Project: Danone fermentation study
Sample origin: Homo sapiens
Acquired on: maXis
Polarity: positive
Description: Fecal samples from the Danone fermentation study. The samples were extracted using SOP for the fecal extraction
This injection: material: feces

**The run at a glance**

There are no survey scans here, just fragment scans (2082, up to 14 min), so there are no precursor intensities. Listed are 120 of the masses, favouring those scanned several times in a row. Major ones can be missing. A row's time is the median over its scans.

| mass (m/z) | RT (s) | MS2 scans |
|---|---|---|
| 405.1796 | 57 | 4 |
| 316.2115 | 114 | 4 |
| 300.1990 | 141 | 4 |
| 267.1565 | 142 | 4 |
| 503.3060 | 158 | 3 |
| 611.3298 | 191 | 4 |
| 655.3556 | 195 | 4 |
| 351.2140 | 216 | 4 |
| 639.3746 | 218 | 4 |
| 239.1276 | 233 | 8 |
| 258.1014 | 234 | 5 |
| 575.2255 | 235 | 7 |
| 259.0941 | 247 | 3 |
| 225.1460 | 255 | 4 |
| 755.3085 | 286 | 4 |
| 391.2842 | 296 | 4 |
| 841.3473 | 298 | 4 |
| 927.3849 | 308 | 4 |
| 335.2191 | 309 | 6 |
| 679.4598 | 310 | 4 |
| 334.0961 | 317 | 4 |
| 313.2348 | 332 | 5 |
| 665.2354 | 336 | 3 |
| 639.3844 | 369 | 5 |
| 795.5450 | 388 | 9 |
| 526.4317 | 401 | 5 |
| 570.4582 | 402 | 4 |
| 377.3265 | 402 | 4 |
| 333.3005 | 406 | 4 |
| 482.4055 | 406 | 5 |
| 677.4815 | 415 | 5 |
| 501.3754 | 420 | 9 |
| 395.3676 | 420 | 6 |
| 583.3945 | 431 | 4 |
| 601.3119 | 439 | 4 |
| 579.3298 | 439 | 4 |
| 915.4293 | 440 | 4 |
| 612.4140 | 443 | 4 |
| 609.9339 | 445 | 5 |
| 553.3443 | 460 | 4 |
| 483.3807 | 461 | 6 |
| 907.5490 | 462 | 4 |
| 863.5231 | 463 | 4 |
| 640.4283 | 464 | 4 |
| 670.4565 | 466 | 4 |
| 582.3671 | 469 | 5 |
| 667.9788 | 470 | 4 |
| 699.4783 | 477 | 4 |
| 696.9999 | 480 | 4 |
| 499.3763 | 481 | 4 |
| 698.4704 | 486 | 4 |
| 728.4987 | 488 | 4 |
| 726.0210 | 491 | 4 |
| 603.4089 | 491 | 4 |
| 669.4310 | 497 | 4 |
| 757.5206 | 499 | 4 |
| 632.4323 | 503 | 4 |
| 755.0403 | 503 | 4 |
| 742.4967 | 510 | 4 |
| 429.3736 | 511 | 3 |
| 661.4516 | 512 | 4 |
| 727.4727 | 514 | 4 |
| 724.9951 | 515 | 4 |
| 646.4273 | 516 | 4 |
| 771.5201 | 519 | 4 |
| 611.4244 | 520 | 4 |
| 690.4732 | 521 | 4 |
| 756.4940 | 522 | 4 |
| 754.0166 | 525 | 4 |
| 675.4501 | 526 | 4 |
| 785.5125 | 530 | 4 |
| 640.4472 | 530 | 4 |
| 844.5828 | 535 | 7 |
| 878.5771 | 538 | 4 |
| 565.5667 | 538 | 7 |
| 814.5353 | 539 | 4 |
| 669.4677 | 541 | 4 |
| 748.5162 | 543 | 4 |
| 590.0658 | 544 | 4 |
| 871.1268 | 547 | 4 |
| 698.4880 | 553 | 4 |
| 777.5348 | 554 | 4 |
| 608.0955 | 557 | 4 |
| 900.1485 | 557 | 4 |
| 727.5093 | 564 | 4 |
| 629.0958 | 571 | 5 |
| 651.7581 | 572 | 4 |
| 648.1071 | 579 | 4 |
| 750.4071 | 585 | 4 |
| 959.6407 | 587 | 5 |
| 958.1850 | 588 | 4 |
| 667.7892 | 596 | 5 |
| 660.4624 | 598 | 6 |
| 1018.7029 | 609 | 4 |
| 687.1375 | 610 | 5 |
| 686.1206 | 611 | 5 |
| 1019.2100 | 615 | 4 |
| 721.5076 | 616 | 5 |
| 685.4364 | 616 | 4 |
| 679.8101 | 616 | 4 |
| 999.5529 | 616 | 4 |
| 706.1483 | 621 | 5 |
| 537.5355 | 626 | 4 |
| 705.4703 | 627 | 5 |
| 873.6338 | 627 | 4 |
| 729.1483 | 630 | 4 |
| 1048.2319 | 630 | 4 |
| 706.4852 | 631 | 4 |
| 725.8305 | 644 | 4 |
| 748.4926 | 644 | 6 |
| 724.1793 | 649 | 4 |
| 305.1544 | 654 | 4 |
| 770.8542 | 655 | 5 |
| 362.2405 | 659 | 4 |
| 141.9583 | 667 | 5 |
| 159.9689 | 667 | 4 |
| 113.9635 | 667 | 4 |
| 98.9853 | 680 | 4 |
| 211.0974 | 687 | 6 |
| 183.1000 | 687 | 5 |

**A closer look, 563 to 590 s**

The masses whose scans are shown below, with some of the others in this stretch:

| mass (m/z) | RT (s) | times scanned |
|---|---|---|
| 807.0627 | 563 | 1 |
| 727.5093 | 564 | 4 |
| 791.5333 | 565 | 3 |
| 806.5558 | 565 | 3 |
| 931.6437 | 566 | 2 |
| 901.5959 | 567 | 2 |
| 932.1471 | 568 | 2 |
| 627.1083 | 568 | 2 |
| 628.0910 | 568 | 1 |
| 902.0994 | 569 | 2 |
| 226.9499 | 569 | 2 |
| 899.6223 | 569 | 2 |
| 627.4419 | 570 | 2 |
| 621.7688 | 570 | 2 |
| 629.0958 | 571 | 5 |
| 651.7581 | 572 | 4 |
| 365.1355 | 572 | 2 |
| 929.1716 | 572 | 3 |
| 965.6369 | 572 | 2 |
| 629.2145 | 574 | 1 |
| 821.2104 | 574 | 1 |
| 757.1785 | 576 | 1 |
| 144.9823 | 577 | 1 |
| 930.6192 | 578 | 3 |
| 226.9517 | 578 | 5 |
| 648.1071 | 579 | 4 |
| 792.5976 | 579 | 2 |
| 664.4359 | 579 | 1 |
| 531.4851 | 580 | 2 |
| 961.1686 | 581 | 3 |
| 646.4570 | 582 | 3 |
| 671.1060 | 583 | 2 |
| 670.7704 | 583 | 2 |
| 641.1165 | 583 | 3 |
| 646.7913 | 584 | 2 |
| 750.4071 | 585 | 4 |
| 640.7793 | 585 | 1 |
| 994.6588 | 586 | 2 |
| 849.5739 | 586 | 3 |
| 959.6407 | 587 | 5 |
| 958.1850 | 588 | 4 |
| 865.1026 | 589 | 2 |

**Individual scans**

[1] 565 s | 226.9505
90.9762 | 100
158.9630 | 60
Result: Likely salt cluster ion. A better scan would help confirm this. Confidence 0.92.

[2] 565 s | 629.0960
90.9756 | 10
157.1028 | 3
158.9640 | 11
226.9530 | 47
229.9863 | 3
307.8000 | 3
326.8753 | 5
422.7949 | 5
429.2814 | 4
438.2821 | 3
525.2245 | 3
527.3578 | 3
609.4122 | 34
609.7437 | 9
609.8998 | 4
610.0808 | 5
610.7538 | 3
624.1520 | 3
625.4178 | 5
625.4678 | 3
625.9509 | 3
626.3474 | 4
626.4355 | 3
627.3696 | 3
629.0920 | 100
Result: Likely inorganic or metal-containing ion. A better scan would help confirm this. Confidence 0.75.

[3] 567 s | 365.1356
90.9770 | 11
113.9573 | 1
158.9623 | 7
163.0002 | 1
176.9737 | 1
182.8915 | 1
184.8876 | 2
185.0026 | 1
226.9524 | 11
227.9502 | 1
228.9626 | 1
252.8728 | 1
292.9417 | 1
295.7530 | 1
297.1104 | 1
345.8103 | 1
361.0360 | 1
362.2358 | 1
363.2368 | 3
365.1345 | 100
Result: Best ion formula, uncertain: C20H22NaO5+. A better scan would help confirm this.

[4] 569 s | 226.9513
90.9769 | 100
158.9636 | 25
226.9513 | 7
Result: Likely salt cluster ion. Confidence 0.97.

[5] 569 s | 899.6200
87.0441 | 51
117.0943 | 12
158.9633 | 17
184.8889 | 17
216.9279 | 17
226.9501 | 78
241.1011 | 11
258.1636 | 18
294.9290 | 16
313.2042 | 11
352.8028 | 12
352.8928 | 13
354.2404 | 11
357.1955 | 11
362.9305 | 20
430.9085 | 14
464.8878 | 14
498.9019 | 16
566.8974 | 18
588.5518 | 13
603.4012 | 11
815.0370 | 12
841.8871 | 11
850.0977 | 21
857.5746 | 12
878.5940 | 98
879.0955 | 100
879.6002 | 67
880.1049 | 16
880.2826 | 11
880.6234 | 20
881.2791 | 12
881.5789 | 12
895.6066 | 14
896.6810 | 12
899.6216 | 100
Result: Losses from the precursor: C3H6 to 857.5746. By mass alone: 87.0441 C4H7O2+.

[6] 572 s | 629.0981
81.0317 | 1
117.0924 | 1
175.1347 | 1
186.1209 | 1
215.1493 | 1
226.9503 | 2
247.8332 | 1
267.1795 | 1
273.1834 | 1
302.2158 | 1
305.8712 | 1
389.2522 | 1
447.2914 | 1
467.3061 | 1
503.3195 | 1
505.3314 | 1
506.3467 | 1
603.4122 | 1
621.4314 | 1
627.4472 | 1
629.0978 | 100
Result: Likely inorganic or metal-containing ion. A better scan would help confirm this. Confidence 0.75.

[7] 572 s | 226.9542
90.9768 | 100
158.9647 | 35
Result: Likely salt cluster ion. Confidence 0.97.

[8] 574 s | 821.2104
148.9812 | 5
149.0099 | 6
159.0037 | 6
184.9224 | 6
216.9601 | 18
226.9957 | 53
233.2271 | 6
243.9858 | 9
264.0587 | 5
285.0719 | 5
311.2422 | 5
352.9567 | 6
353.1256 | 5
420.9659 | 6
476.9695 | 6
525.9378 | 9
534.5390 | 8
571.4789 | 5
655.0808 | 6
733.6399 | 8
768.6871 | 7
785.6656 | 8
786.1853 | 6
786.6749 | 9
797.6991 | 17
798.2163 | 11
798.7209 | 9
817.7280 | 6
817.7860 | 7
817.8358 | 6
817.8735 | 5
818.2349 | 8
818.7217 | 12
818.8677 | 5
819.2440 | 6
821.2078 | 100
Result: Best ion formula, uncertain: C35H42NaO21+.

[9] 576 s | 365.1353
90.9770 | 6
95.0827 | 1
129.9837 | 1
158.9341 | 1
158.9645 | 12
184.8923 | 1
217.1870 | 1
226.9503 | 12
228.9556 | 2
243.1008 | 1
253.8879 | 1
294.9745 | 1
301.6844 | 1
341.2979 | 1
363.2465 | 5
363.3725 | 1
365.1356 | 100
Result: Best ion formula, uncertain: C20H22NaO5+. A better scan would help confirm this.

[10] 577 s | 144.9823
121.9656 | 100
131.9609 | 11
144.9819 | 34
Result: Likely inorganic or metal-containing ion. Confidence 0.80.

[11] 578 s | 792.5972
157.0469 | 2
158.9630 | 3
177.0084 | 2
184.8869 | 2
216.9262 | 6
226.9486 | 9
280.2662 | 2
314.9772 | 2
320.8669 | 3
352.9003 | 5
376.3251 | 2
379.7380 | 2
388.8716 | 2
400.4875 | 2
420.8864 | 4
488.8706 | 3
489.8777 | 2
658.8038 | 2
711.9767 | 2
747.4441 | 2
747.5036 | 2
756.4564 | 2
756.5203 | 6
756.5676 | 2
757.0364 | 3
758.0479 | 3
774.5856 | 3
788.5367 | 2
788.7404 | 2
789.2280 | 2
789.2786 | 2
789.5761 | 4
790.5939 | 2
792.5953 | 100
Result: Composition C44H83NNaO9+; not identified further. This ion alone may not settle the call.

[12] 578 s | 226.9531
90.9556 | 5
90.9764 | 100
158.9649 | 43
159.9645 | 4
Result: Likely salt cluster ion. Confidence 0.97.

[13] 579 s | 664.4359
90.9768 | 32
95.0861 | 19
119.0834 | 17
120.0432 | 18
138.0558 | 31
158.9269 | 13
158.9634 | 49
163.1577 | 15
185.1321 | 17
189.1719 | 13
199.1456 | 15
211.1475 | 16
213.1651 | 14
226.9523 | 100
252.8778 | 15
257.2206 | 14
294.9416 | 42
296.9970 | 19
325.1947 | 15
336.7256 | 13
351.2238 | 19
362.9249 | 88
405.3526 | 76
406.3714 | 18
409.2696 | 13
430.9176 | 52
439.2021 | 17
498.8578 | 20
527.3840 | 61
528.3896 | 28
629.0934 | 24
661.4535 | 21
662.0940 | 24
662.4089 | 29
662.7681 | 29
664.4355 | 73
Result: Best ion formula, uncertain: C44H58NO4+. A better scan would help confirm this. Much of the strong signal is not assigned to this ion.

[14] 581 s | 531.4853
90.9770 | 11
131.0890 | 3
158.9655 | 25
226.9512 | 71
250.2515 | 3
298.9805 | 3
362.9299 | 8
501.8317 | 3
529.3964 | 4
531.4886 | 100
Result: Composition C32H64N2NaO2+; not identified further. This ion alone may not settle the call.

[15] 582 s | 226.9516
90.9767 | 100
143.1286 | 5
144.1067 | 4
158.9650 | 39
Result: Likely salt cluster ion. Confidence 0.97.

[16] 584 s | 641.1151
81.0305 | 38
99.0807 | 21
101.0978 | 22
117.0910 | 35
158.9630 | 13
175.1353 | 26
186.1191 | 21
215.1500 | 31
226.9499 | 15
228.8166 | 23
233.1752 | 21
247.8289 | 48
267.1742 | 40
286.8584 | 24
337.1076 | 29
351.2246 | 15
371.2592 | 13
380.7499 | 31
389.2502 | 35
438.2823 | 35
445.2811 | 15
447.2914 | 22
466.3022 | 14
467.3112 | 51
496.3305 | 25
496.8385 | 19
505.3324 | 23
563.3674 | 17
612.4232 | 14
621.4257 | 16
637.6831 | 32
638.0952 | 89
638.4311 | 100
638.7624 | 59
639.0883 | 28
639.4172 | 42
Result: Best ion formula, uncertain: C30H25O16+. A better scan would help confirm this. Much of the strong signal is not assigned to this ion.

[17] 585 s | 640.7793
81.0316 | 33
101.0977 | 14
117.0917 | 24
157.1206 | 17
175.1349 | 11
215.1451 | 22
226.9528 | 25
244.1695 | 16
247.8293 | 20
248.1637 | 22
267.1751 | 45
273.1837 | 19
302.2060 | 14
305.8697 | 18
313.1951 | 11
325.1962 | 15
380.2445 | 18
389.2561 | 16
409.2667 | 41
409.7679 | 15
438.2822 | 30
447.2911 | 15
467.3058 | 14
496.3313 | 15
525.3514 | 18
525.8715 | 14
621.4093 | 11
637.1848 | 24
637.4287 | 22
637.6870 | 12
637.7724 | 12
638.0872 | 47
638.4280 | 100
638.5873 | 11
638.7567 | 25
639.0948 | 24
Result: By mass alone: 117.0917 C6H13O2+.

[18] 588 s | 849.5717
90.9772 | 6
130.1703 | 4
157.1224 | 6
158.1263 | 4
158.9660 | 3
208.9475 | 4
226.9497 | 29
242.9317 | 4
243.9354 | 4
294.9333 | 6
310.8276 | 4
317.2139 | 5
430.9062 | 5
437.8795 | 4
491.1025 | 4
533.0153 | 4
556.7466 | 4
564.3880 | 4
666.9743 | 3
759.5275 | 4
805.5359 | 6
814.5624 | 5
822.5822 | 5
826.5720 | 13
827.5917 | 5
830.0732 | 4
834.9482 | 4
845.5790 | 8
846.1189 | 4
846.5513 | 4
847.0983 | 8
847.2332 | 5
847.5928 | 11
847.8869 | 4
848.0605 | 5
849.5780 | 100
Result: By mass alone: 157.1224 C9H17O2+.

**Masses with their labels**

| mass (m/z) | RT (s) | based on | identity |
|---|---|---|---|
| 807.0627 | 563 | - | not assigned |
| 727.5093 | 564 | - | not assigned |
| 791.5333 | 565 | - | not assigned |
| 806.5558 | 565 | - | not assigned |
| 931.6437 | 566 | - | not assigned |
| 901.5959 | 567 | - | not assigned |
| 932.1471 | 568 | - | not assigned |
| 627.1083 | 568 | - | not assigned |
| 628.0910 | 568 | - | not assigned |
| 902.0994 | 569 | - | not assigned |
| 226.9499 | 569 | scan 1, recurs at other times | probably a salt cluster ion (perhaps background, or a peak's tail) |
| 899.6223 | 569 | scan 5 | not assigned |
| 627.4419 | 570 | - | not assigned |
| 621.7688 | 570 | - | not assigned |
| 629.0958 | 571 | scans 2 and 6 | probably an inorganic or metal-containing ion |
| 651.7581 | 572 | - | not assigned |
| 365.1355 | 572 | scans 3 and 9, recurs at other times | tentatively C20H22NaO5+ (perhaps background, or a peak's tail) |
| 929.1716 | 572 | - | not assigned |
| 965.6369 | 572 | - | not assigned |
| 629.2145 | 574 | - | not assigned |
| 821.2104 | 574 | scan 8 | tentatively C35H42NaO21+ |
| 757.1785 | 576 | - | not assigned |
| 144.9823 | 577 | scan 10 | probably an inorganic or metal-containing ion |
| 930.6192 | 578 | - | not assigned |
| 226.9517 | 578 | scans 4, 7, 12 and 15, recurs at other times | probably a salt cluster ion (perhaps background, or a peak's tail) |
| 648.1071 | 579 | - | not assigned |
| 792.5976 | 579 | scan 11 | probably C44H83NNaO9+ |
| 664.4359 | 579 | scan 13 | tentatively C44H58NO4+ (the spectrum may be mixed) |
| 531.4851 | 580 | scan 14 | probably C32H64N2NaO2+ |
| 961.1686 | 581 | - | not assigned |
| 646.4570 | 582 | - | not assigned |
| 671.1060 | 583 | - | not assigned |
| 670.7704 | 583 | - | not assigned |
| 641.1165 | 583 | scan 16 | tentatively C30H25O16+ (the spectrum may be mixed) |
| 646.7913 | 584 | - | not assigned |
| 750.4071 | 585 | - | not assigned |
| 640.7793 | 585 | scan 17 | not assigned |
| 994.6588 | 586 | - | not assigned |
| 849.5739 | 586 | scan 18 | not assigned |
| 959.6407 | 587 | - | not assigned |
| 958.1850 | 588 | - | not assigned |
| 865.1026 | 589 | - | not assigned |